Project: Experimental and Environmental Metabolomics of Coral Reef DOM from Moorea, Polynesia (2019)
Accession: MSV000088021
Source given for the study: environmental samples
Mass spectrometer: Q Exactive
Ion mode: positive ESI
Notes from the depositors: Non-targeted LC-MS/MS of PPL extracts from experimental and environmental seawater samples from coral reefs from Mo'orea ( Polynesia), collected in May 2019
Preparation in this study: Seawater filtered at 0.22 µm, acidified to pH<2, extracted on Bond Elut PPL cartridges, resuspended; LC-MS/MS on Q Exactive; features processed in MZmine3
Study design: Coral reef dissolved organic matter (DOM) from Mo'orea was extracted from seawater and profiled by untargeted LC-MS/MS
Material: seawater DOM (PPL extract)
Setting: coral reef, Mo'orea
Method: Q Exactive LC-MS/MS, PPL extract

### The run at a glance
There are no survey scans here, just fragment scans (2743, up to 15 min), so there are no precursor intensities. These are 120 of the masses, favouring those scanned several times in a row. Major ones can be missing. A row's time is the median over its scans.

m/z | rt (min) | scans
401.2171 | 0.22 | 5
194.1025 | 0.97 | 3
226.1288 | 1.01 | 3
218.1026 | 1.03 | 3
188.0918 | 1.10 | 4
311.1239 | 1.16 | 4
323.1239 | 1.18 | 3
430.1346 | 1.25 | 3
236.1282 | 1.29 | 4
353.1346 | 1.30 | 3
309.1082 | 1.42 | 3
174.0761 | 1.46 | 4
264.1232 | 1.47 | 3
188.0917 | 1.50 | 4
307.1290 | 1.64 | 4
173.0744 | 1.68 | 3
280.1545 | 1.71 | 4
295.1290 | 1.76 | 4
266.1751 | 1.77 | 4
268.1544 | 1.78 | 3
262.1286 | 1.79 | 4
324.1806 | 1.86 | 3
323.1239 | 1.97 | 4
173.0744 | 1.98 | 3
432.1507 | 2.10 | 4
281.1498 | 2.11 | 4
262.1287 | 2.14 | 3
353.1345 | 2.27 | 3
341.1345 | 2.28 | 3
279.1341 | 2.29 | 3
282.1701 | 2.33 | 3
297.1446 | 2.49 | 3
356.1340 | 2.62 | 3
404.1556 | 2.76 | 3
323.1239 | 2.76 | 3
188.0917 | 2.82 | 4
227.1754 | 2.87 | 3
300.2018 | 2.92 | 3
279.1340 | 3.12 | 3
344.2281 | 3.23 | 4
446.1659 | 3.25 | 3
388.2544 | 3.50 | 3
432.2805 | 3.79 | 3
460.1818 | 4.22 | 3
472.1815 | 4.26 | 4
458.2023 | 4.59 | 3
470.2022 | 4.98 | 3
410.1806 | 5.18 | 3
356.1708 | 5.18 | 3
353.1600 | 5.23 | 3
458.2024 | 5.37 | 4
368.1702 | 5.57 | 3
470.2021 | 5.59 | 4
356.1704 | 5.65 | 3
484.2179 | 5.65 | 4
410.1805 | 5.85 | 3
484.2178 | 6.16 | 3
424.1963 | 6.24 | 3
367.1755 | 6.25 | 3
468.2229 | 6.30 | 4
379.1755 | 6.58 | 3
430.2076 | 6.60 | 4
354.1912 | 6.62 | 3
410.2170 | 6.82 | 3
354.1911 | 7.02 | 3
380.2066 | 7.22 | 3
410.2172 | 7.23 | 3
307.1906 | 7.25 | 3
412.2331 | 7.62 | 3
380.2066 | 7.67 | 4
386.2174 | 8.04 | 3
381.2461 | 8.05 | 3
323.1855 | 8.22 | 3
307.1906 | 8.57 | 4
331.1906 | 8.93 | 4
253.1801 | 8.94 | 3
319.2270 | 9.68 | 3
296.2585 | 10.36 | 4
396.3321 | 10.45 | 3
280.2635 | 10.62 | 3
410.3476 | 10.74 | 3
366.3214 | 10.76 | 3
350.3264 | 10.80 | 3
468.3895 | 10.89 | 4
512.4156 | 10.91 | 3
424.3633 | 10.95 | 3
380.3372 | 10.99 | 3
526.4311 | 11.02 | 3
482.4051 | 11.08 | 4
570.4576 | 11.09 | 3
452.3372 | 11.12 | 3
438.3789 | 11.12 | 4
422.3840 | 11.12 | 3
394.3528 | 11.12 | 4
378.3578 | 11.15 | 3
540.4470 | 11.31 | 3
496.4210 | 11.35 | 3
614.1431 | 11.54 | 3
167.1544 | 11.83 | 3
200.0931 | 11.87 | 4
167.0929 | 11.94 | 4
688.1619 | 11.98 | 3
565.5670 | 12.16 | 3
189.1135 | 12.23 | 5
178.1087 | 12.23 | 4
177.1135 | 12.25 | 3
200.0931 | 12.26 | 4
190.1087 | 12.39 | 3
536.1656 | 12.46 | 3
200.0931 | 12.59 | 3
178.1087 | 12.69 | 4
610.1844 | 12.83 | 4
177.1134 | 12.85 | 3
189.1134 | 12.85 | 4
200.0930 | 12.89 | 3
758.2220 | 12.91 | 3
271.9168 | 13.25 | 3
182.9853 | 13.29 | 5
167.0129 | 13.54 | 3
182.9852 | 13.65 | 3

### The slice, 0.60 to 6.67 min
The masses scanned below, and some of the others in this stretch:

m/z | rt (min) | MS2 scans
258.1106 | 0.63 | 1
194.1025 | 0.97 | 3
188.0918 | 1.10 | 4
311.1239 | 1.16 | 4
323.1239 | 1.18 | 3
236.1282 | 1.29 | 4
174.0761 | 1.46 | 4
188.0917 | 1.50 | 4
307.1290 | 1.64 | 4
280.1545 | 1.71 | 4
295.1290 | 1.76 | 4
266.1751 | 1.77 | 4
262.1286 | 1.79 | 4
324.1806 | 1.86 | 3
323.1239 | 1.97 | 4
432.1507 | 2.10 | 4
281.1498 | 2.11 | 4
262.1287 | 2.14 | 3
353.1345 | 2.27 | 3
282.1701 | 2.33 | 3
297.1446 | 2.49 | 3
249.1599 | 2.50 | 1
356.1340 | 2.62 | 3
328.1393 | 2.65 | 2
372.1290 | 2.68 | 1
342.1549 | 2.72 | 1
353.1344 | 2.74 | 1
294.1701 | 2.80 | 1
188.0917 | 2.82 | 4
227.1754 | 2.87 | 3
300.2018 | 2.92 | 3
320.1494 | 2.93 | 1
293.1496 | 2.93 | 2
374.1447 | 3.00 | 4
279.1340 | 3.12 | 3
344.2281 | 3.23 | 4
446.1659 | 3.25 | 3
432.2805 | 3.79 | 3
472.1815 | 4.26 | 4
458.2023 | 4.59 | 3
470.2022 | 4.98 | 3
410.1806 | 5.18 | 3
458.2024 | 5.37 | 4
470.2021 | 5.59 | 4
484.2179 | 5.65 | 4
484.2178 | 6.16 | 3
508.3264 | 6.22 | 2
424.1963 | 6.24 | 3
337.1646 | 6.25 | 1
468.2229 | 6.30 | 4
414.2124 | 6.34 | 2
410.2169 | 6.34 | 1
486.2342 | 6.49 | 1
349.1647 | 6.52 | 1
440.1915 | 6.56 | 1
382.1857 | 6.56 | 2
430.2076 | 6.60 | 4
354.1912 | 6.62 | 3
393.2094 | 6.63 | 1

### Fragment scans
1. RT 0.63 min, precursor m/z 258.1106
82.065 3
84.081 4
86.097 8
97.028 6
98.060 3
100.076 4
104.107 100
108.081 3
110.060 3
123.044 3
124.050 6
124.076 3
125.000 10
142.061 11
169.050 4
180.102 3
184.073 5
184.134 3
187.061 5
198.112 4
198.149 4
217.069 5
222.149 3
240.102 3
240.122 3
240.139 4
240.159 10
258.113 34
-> The ion is C8H21NO6P+.
Peak assignments:
- 258.113 = C8H21NO6P+ precursor
- 184.073 = C5H15NO4P+ (loss of C3H6O2)
- 125.000 = C2H6O4P+
- 104.107 = C5H14NO+
- 97.028 = C5H5O2+
- 86.097 = C5H12N+
- 84.081 = C5H10N+

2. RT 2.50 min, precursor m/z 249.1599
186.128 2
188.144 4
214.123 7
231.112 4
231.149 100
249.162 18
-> C14H21N2O2+; most likely C14H20N2O2 as [M+H]+. No structure assigned.
Peak assignments:
- 249.162 = C14H21N2O2+ precursor
- 231.149 = C14H19N2O+ (loss of H2O)
- 214.123 = C14H16NO+ (loss of H2O + NH3)

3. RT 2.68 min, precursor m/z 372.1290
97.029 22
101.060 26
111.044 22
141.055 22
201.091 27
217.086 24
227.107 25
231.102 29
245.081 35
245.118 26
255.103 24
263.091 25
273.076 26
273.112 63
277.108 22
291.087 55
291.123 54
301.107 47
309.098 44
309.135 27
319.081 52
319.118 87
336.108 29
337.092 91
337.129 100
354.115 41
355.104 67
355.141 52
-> The ion is C16H22NO9+.
Peak assignments:
- 355.104 = C16H19O9+ (loss of NH3)
- 337.092 = C16H17O8+ (loss of H2O + NH3)
- 336.108 = C16H18NO7+ (loss of 2 H2O)
- 319.081 = C16H15O7+ (loss of 2 H2O + NH3)
- 309.098 = C15H17O7+ (loss of CH5NO2)
- 291.087 = C15H15O6+
- 277.108 = C15H17O5+ (loss of CH5NO4)
- 273.076 = C15H13O5+
- 263.091 = C14H15O5+
- 245.118 = C15H17O3+
- 245.081 = C14H13O4+
- 231.102 = C14H15O3+
- 227.107 = C15H15O2+
- 217.086 = C13H13O3+
- 201.091 = C13H13O2+
- 141.055 = C7H9O3+
- 111.044 = C6H7O2+
- 101.060 = C5H9O2+
- 97.029 = C5H5O2+

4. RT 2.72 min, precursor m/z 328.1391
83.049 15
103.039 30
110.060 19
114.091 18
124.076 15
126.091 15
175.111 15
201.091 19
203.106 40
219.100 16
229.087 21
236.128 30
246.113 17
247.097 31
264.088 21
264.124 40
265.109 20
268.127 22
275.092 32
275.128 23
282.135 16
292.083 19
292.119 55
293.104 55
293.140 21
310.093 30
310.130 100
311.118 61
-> Losses from the precursor: 2 H2O to 292.119, CH2O2 + H2O to 264.124. By mass alone: 126.091 C7H12NO+, 124.076 C7H10NO+, 114.091 C6H12NO+, 110.060 C6H8NO+, 103.039 C4H7O3+, 83.049 C5H7O+. Formula: undetermined. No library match.

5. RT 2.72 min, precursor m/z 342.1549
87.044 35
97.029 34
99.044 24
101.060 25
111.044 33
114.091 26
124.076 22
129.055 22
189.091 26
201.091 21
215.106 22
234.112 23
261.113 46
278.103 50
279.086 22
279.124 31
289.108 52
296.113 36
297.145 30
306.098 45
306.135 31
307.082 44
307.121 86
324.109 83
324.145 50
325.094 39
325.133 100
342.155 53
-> The ion is C16H24NO7+.
Peak assignments:
- 342.155 = C16H24NO7+ precursor
- 324.145 = C16H22NO6+ (loss of H2O)
- 296.113 = C14H18NO6+ (loss of C2H6O)
- 289.108 = C16H17O5+ (loss of 2 H2O + NH3)
- 279.124 = C15H19O5+ (loss of CH5NO2)
- 279.086 = C14H15O6+
- 278.103 = C14H16NO5+
- 261.113 = C15H17O4+
- 234.112 = C13H16NO3+
- 215.106 = C14H15O2+
- 201.091 = C13H13O2+
- 189.091 = C12H13O2+
- 129.055 = C6H9O3+
- 111.044 = C6H7O2+
- 101.060 = C5H9O2+
- 99.044 = C5H7O2+
- 97.029 = C5H5O2+
- 87.044 = C4H7O2+

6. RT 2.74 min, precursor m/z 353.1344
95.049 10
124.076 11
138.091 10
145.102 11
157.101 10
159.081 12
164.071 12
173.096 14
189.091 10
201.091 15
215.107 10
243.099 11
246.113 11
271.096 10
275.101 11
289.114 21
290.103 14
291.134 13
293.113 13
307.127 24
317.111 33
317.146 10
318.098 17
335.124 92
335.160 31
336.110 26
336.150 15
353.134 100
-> Ion formula probably C16H21N2O7+.
Peak assignments:
- 353.134 = C16H21N2O7+ precursor
- 335.124 = C16H19N2O6+ (loss of H2O)
- 318.098 = C16H16NO6+ (loss of H2O + NH3)
- 293.113 = C14H17N2O5+ (loss of C2H4O2)
- 291.134 = C15H19N2O4+ (loss of CH2O3)
- 290.103 = C15H16NO5+ (loss of CH5NO2)
- 246.113 = C14H16NO3+
- 215.107 = C14H15O2+
- 201.091 = C13H13O2+
- 189.091 = C12H13O2+
- 173.096 = C12H13O+
- 164.071 = C9H10NO2+
- 159.081 = C11H11O+
- 157.101 = C12H13+
- 138.091 = C8H12NO+
- 124.076 = C7H10NO+
- 95.049 = C6H7O+

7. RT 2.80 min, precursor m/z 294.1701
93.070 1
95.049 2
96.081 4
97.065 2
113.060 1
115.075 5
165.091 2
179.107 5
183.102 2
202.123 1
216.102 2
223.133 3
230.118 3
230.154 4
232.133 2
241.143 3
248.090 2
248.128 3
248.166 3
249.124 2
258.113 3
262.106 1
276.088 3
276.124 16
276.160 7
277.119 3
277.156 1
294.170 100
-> The ion is C16H24NO4+.
Peak assignments:
- 294.170 = C16H24NO4+ precursor
- 276.160 = C16H22NO3+ (loss of H2O)
- 248.166 = C15H22NO2+ (loss of CH2O2)
- 248.128 = C14H18NO3+ (loss of C2H6O)
- 241.143 = C13H21O4+ (loss of C3H3N)
- 232.133 = C14H18NO2+ (loss of C2H6O2)
- 230.154 = C15H20NO+ (loss of CH2O2 + H2O)
- 230.118 = C14H16NO2+
- 223.133 = C13H19O3+ (loss of C3H5NO)
- 216.102 = C13H14NO2+
- 202.123 = C13H16NO+ (loss of C3H8O3)
- 183.102 = C10H15O3+
- 179.107 = C11H15O2+
- 165.091 = C10H13O2+
- 115.075 = C6H11O2+
- 113.060 = C6H9O2+
- 97.065 = C6H9O+
- 96.081 = C6H10N+
- 95.049 = C6H7O+
- 93.070 = C7H9+

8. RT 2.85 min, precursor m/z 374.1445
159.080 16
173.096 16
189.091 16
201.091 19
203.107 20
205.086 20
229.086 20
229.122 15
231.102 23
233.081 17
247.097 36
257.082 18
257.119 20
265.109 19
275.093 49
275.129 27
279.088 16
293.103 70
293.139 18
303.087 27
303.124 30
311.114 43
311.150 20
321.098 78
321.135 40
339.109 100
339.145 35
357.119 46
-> C16H24NO9+; most likely C16H20O9 as [M+NH4]+. No structure assigned.
Peak assignments:
- 357.119 = C16H21O9+ (loss of NH3)
- 311.114 = C15H19O7+ (loss of CH5NO2)
- 303.087 = C16H15O6+
- 293.103 = C15H17O6+
- 275.093 = C15H15O5+
- 247.097 = C14H15O4+
- 233.081 = C13H13O4+
- 231.102 = C14H15O3+
- 229.122 = C15H17O2+
- 229.086 = C14H13O3+
- 205.086 = C12H13O3+
- 203.107 = C13H15O2+
- 201.091 = C13H13O2+
- 189.091 = C12H13O2+
- 173.096 = C12H13O+
- 159.080 = C11H11O+

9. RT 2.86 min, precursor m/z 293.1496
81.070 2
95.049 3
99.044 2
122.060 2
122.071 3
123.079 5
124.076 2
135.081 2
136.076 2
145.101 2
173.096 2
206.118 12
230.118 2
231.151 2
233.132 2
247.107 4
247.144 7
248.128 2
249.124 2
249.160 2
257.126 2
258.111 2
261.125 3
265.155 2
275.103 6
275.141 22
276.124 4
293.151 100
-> The ion is C15H21N2O4+.

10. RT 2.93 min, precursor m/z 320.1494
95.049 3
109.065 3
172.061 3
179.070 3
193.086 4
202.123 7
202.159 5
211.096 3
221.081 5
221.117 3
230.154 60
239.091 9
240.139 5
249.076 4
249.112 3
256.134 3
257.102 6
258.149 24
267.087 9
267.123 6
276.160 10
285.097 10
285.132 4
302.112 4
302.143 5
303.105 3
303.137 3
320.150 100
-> C17H22NO5+; most likely C17H21NO5 as [M+H]+. No structure assigned.
Peak assignments:
- 320.150 = C17H22NO5+ precursor
- 276.160 = C16H22NO3+ (loss of CO2)
- 267.123 = C14H19O5+ (loss of C3H3N)
- 258.149 = C16H20NO2+ (loss of CH2O3)
- 256.134 = C16H18NO2+ (loss of CH2O2 + H2O)
- 249.112 = C14H17O4+ (loss of C3H5NO)
- 249.076 = C13H13O5+ (loss of C4H9N)
- 240.139 = C16H18NO+ (loss of CH4O4)
- 239.091 = C12H15O5+ (loss of C5H7N)
- 230.154 = C15H20NO+ (loss of C2H2O4)
- 221.117 = C13H17O3+ (loss of C4H5NO2)
- 221.081 = C12H13O4+ (loss of C5H9NO)
- 211.096 = C11H15O4+
- 202.159 = C14H20N+
- 202.123 = C13H16NO+
- 193.086 = C11H13O3+
- 179.070 = C10H11O3+
- 172.061 = C7H10NO4+
- 109.065 = C7H9O+
- 95.049 = C6H7O+

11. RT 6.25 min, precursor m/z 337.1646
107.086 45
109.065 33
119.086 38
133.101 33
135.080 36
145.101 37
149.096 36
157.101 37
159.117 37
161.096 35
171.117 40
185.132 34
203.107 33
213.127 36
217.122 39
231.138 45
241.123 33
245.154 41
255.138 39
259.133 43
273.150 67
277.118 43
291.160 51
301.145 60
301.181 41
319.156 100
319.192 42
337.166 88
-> C18H25O6+; most likely C18H24O6 as [M+H]+. No structure assigned.
Peak assignments:
- 337.166 = C18H25O6+ precursor
- 291.160 = C17H23O4+ (loss of CH2O2)
- 273.150 = C17H21O3+ (loss of CH2O2 + H2O)
- 259.133 = C16H19O3+ (loss of C2H6O3)
- 255.138 = C17H19O2+
- 245.154 = C16H21O2+ (loss of C2H4O4)
- 241.123 = C16H17O2+
- 231.138 = C15H19O2+
- 217.122 = C14H17O2+
- 213.127 = C15H17O+
- 203.107 = C13H15O2+
- 185.132 = C14H17+
- 171.117 = C13H15+
- 161.096 = C11H13O+
- 159.117 = C12H15+
- 157.101 = C12H13+
- 149.096 = C10H13O+
- 135.080 = C9H11O+
- 133.101 = C10H13+
- 119.086 = C9H11+
- 109.065 = C7H9O+
- 107.086 = C8H11+

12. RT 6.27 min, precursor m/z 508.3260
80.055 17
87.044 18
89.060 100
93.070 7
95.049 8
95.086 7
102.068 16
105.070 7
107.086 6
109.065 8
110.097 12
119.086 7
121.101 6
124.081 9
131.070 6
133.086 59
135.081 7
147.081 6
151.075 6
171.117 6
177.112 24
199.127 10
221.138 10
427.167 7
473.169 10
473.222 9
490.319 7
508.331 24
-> Ion formula probably C28H46NO7+. This scan alone may not settle the call.
Peak assignments:
- 508.331 = C28H46NO7+ precursor
- 171.117 = C13H15+
- 151.075 = C9H11O2+
- 147.081 = C10H11O+
- 135.081 = C9H11O+
- 131.070 = C6H11O3+
- 121.101 = C9H13+
- 119.086 = C9H11+
- 110.097 = C7H12N+
- 109.065 = C7H9O+
- 107.086 = C8H11+
- 105.070 = C8H9+
- 95.086 = C7H11+
- 95.049 = C6H7O+
- 93.070 = C7H9+
- 87.044 = C4H7O2+

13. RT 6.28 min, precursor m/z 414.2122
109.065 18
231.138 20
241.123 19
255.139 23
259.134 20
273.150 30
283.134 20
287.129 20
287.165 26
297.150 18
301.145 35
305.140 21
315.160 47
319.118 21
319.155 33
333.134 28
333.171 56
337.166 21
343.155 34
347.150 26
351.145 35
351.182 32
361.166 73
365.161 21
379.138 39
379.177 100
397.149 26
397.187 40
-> C20H32NO8+; most likely C20H28O8 as [M+NH4]+. No structure assigned.
Peak assignments:
- 361.166 = C20H25O6+ (loss of 2 H2O + NH3)
- 351.145 = C18H23O7+
- 343.155 = C20H23O5+
- 333.171 = C19H25O5+
- 333.134 = C18H21O6+
- 319.118 = C17H19O6+
- 315.160 = C19H23O4+
- 297.150 = C19H21O3+
- 287.165 = C18H23O3+
- 287.129 = C17H19O4+
- 273.150 = C17H21O3+
- 255.139 = C17H19O2+
- 231.138 = C15H19O2+
- 109.065 = C7H9O+

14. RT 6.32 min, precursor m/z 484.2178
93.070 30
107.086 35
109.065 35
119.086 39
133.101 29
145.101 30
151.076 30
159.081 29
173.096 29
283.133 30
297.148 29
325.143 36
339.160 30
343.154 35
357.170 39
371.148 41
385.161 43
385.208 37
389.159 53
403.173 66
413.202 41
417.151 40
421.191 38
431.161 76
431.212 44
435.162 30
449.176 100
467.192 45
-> C23H34NO10+; most likely C23H30O10 as [M+NH4]+. No structure assigned. This scan alone may not settle the call.
Peak assignments:
- 467.192 = C23H31O10+ (loss of NH3)
- 389.159 = C21H25O7+
- 371.148 = C21H23O6+
- 357.170 = C21H25O5+
- 343.154 = C20H23O5+
- 339.160 = C21H23O4+
- 325.143 = C20H21O4+
- 173.096 = C12H13O+
- 159.081 = C11H11O+
- 151.076 = C9H11O2+
- 133.101 = C10H13+
- 119.086 = C9H11+
- 109.065 = C7H9O+
- 107.086 = C8H11+
- 93.070 = C7H9+

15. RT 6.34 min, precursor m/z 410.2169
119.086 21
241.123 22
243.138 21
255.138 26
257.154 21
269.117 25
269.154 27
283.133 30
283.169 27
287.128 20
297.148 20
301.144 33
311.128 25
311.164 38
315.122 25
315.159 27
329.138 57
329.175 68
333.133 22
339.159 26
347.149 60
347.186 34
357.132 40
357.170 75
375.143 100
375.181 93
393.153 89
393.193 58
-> C21H32NO7+; most likely C21H28O7 as [M+NH4]+. No structure assigned.
Peak assignments:
- 375.181 = C21H27O6+ (loss of H2O + NH3)
- 357.170 = C21H25O5+ (loss of 2 H2O + NH3)
- 347.186 = C20H27O5+ (loss of CH5NO2)
- 347.149 = C19H23O6+
- 339.159 = C21H23O4+
- 333.133 = C18H21O6+
- 329.175 = C20H25O4+
- 329.138 = C19H21O5+
- 315.159 = C19H23O4+
- 315.122 = C18H19O5+
- 311.164 = C20H23O3+
- 311.128 = C19H19O4+
- 301.144 = C18H21O4+
- 297.148 = C19H21O3+
- 283.169 = C19H23O2+
- 283.133 = C18H19O3+
- 269.154 = C18H21O2+
- 257.154 = C17H21O2+
- 243.138 = C16H19O2+
- 119.086 = C9H11+

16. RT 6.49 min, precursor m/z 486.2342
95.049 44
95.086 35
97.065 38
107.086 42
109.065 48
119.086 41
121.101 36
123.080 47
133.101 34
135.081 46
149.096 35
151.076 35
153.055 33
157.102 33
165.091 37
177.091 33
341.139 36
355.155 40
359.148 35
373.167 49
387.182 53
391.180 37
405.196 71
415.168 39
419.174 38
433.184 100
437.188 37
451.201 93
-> C23H36NO10+; most likely C23H32O10 as [M+NH4]+. No structure assigned.
Peak assignments:
- 359.148 = C20H23O6+
- 355.155 = C21H23O5+
- 341.139 = C20H21O5+
- 177.091 = C11H13O2+
- 165.091 = C10H13O2+
- 157.102 = C12H13+
- 153.055 = C8H9O3+
- 151.076 = C9H11O2+
- 149.096 = C10H13O+
- 135.081 = C9H11O+
- 133.101 = C10H13+
- 123.080 = C8H11O+
- 121.101 = C9H13+
- 119.086 = C9H11+
- 109.065 = C7H9O+
- 107.086 = C8H11+
- 97.065 = C6H9O+
- 95.086 = C7H11+
- 95.049 = C6H7O+

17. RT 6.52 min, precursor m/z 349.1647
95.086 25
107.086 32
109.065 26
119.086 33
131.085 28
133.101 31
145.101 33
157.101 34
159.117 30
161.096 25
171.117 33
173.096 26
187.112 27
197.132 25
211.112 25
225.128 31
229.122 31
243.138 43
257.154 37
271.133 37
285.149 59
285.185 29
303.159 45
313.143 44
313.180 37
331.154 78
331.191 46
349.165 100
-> C19H25O6+; most likely C19H24O6 as [M+H]+. No structure assigned.
Peak assignments:
- 349.165 = C19H25O6+ precursor
- 331.154 = C19H23O5+ (loss of H2O)
- 313.143 = C19H21O4+ (loss of 2 H2O)
- 303.159 = C18H23O4+ (loss of CH2O2)
- 285.149 = C18H21O3+ (loss of CH2O2 + H2O)
- 271.133 = C17H19O3+ (loss of C2H6O3)
- 257.154 = C17H21O2+ (loss of C2H4O4)
- 243.138 = C16H19O2+
- 229.122 = C15H17O2+
- 225.128 = C16H17O+
- 211.112 = C15H15O+
- 197.132 = C15H17+
- 187.112 = C13H15O+
- 173.096 = C12H13O+
- 171.117 = C13H15+
- 161.096 = C11H13O+
- 159.117 = C12H15+
- 157.101 = C12H13+
- 133.101 = C10H13+
- 131.085 = C10H11+
- 119.086 = C9H11+
- 109.065 = C7H9O+
- 107.086 = C8H11+
- 95.086 = C7H11+

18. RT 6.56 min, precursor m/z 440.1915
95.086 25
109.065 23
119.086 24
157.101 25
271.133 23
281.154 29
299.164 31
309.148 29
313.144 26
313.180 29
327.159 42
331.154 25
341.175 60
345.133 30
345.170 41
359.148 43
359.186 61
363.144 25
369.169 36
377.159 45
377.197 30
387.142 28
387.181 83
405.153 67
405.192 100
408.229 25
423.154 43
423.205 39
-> C21H30NO9+; most likely C21H26O9 as [M+NH4]+. No structure assigned. This scan alone may not settle the call.
Peak assignments:
- 377.159 = C20H25O7+ (loss of CH5NO2)
- 363.144 = C19H23O7+ (loss of C2H7NO2)
- 359.148 = C20H23O6+
- 345.170 = C20H25O5+ (loss of CH5NO4)
- 345.133 = C19H21O6+
- 331.154 = C19H23O5+
- 327.159 = C20H23O4+
- 313.180 = C20H25O3+
- 313.144 = C19H21O4+
- 309.148 = C20H21O3+
- 299.164 = C19H23O3+
- 281.154 = C19H21O2+
- 271.133 = C17H19O3+
- 157.101 = C12H13+
- 119.086 = C9H11+
- 109.065 = C7H9O+
- 95.086 = C7H11+

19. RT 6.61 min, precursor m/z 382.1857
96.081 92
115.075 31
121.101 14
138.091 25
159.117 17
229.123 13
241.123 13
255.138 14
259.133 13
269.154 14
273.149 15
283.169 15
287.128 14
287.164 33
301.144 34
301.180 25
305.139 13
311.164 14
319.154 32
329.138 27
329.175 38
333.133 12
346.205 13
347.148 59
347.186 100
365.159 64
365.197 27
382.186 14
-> The ion is C19H28NO7+.
Peak assignments:
- 382.186 = C19H28NO7+ precursor
- 365.159 = C19H25O7+ (loss of NH3)
- 347.148 = C19H23O6+ (loss of H2O + NH3)
- 333.133 = C18H21O6+
- 329.138 = C19H21O5+ (loss of 2 H2O + NH3)
- 319.154 = C18H23O5+ (loss of CH5NO2)
- 305.139 = C17H21O5+ (loss of C2H7NO2)
- 301.144 = C18H21O4+
- 287.164 = C18H23O3+ (loss of CH5NO4)
- 287.128 = C17H19O4+
- 273.149 = C17H21O3+
- 269.154 = C18H21O2+
- 259.133 = C16H19O3+
- 255.138 = C17H19O2+
- 241.123 = C16H17O2+
- 229.123 = C15H17O2+
- 159.117 = C12H15+
- 121.101 = C9H13+
- 115.075 = C6H11O2+

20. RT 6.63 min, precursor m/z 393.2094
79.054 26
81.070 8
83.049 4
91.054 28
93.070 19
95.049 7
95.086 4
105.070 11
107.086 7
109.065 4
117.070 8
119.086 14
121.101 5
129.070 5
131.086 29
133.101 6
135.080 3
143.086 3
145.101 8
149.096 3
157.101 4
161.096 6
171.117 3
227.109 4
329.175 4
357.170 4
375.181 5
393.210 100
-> By mass alone: 171.117 C13H15+, 157.101 C12H13+, 149.096 C10H13O+, 143.086 C11H11+, 135.080 C9H11O+, 133.101 C10H13+, 131.086 C10H11+, 129.070 C10H9+, 121.101 C9H13+, 119.086 C9H11+, 117.070 C9H9+, 109.065 C7H9O+, 107.086 C8H11+, 105.070 C8H9+, 95.086 C7H11+, 95.049 C6H7O+, 93.070 C7H9+, 91.054 C7H7+, 83.049 C5H7O+, 81.070 C6H9+, 79.054 C6H7+. Tentative formulas, best first: C22H33O4S+, score 0.24. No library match.

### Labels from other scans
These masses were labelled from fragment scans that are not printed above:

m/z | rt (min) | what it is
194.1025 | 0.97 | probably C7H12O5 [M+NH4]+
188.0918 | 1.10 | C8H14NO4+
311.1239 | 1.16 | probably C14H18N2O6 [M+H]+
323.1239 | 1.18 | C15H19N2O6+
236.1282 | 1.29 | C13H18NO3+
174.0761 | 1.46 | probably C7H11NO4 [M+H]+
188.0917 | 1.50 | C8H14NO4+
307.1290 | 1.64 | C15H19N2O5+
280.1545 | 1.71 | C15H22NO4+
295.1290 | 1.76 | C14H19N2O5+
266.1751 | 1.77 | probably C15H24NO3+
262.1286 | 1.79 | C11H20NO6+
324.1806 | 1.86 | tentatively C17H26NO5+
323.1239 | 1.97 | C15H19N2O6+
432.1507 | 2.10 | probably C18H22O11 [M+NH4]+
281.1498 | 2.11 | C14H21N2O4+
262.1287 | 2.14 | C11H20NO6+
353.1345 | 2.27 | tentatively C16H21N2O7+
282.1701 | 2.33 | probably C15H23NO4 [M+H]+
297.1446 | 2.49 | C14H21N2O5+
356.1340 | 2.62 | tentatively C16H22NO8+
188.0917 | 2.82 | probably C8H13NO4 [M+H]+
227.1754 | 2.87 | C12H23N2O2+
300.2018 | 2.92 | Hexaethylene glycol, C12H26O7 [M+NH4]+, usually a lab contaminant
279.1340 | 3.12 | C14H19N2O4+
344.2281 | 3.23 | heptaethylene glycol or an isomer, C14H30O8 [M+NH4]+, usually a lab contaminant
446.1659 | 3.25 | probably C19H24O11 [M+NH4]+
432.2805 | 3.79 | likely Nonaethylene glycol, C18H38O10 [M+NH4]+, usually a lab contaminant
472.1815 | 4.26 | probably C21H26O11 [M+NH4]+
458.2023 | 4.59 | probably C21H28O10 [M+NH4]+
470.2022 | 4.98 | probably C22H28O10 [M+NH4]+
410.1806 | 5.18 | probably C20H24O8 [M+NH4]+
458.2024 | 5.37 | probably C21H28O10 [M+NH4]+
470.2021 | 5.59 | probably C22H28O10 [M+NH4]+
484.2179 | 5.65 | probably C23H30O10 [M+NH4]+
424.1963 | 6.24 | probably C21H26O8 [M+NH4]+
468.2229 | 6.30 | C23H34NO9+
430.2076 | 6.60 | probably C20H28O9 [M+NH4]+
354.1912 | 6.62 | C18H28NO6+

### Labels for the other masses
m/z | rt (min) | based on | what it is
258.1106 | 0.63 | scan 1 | C8H21NO6P+
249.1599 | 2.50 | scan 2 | probably C14H20N2O2 [M+H]+
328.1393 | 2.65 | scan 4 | unknown
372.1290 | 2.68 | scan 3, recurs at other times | C16H22NO9+ (perhaps background, or a peak's tail)
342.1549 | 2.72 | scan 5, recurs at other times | C16H24NO7+ (perhaps background, or a peak's tail)
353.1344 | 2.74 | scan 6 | tentatively C16H21N2O7+
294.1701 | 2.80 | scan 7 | C16H24NO4+
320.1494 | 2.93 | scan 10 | probably C17H21NO5 [M+H]+
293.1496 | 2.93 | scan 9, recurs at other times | probably C15H21N2O4+ (perhaps background, or a peak's tail)
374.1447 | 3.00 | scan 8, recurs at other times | probably C16H20O9 [M+NH4]+ (perhaps background, or a peak's tail)
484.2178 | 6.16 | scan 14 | probably C23H30O10 [M+NH4]+
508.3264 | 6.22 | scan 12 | tentatively C28H46NO7+
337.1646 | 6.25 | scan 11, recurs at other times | probably C18H24O6 [M+H]+ (perhaps background, or a peak's tail)
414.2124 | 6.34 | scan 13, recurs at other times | probably C20H28O8 [M+NH4]+ (perhaps background, or a peak's tail)
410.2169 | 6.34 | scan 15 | probably C21H28O7 [M+NH4]+
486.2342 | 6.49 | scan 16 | probably C23H32O10 [M+NH4]+
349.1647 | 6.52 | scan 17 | probably C19H24O6 [M+H]+
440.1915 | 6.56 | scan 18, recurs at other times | probably C21H26O9 [M+NH4]+ (perhaps background, or a peak's tail)
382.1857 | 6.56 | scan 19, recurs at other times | C19H28NO7+ (perhaps background, or a peak's tail)
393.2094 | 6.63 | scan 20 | unknown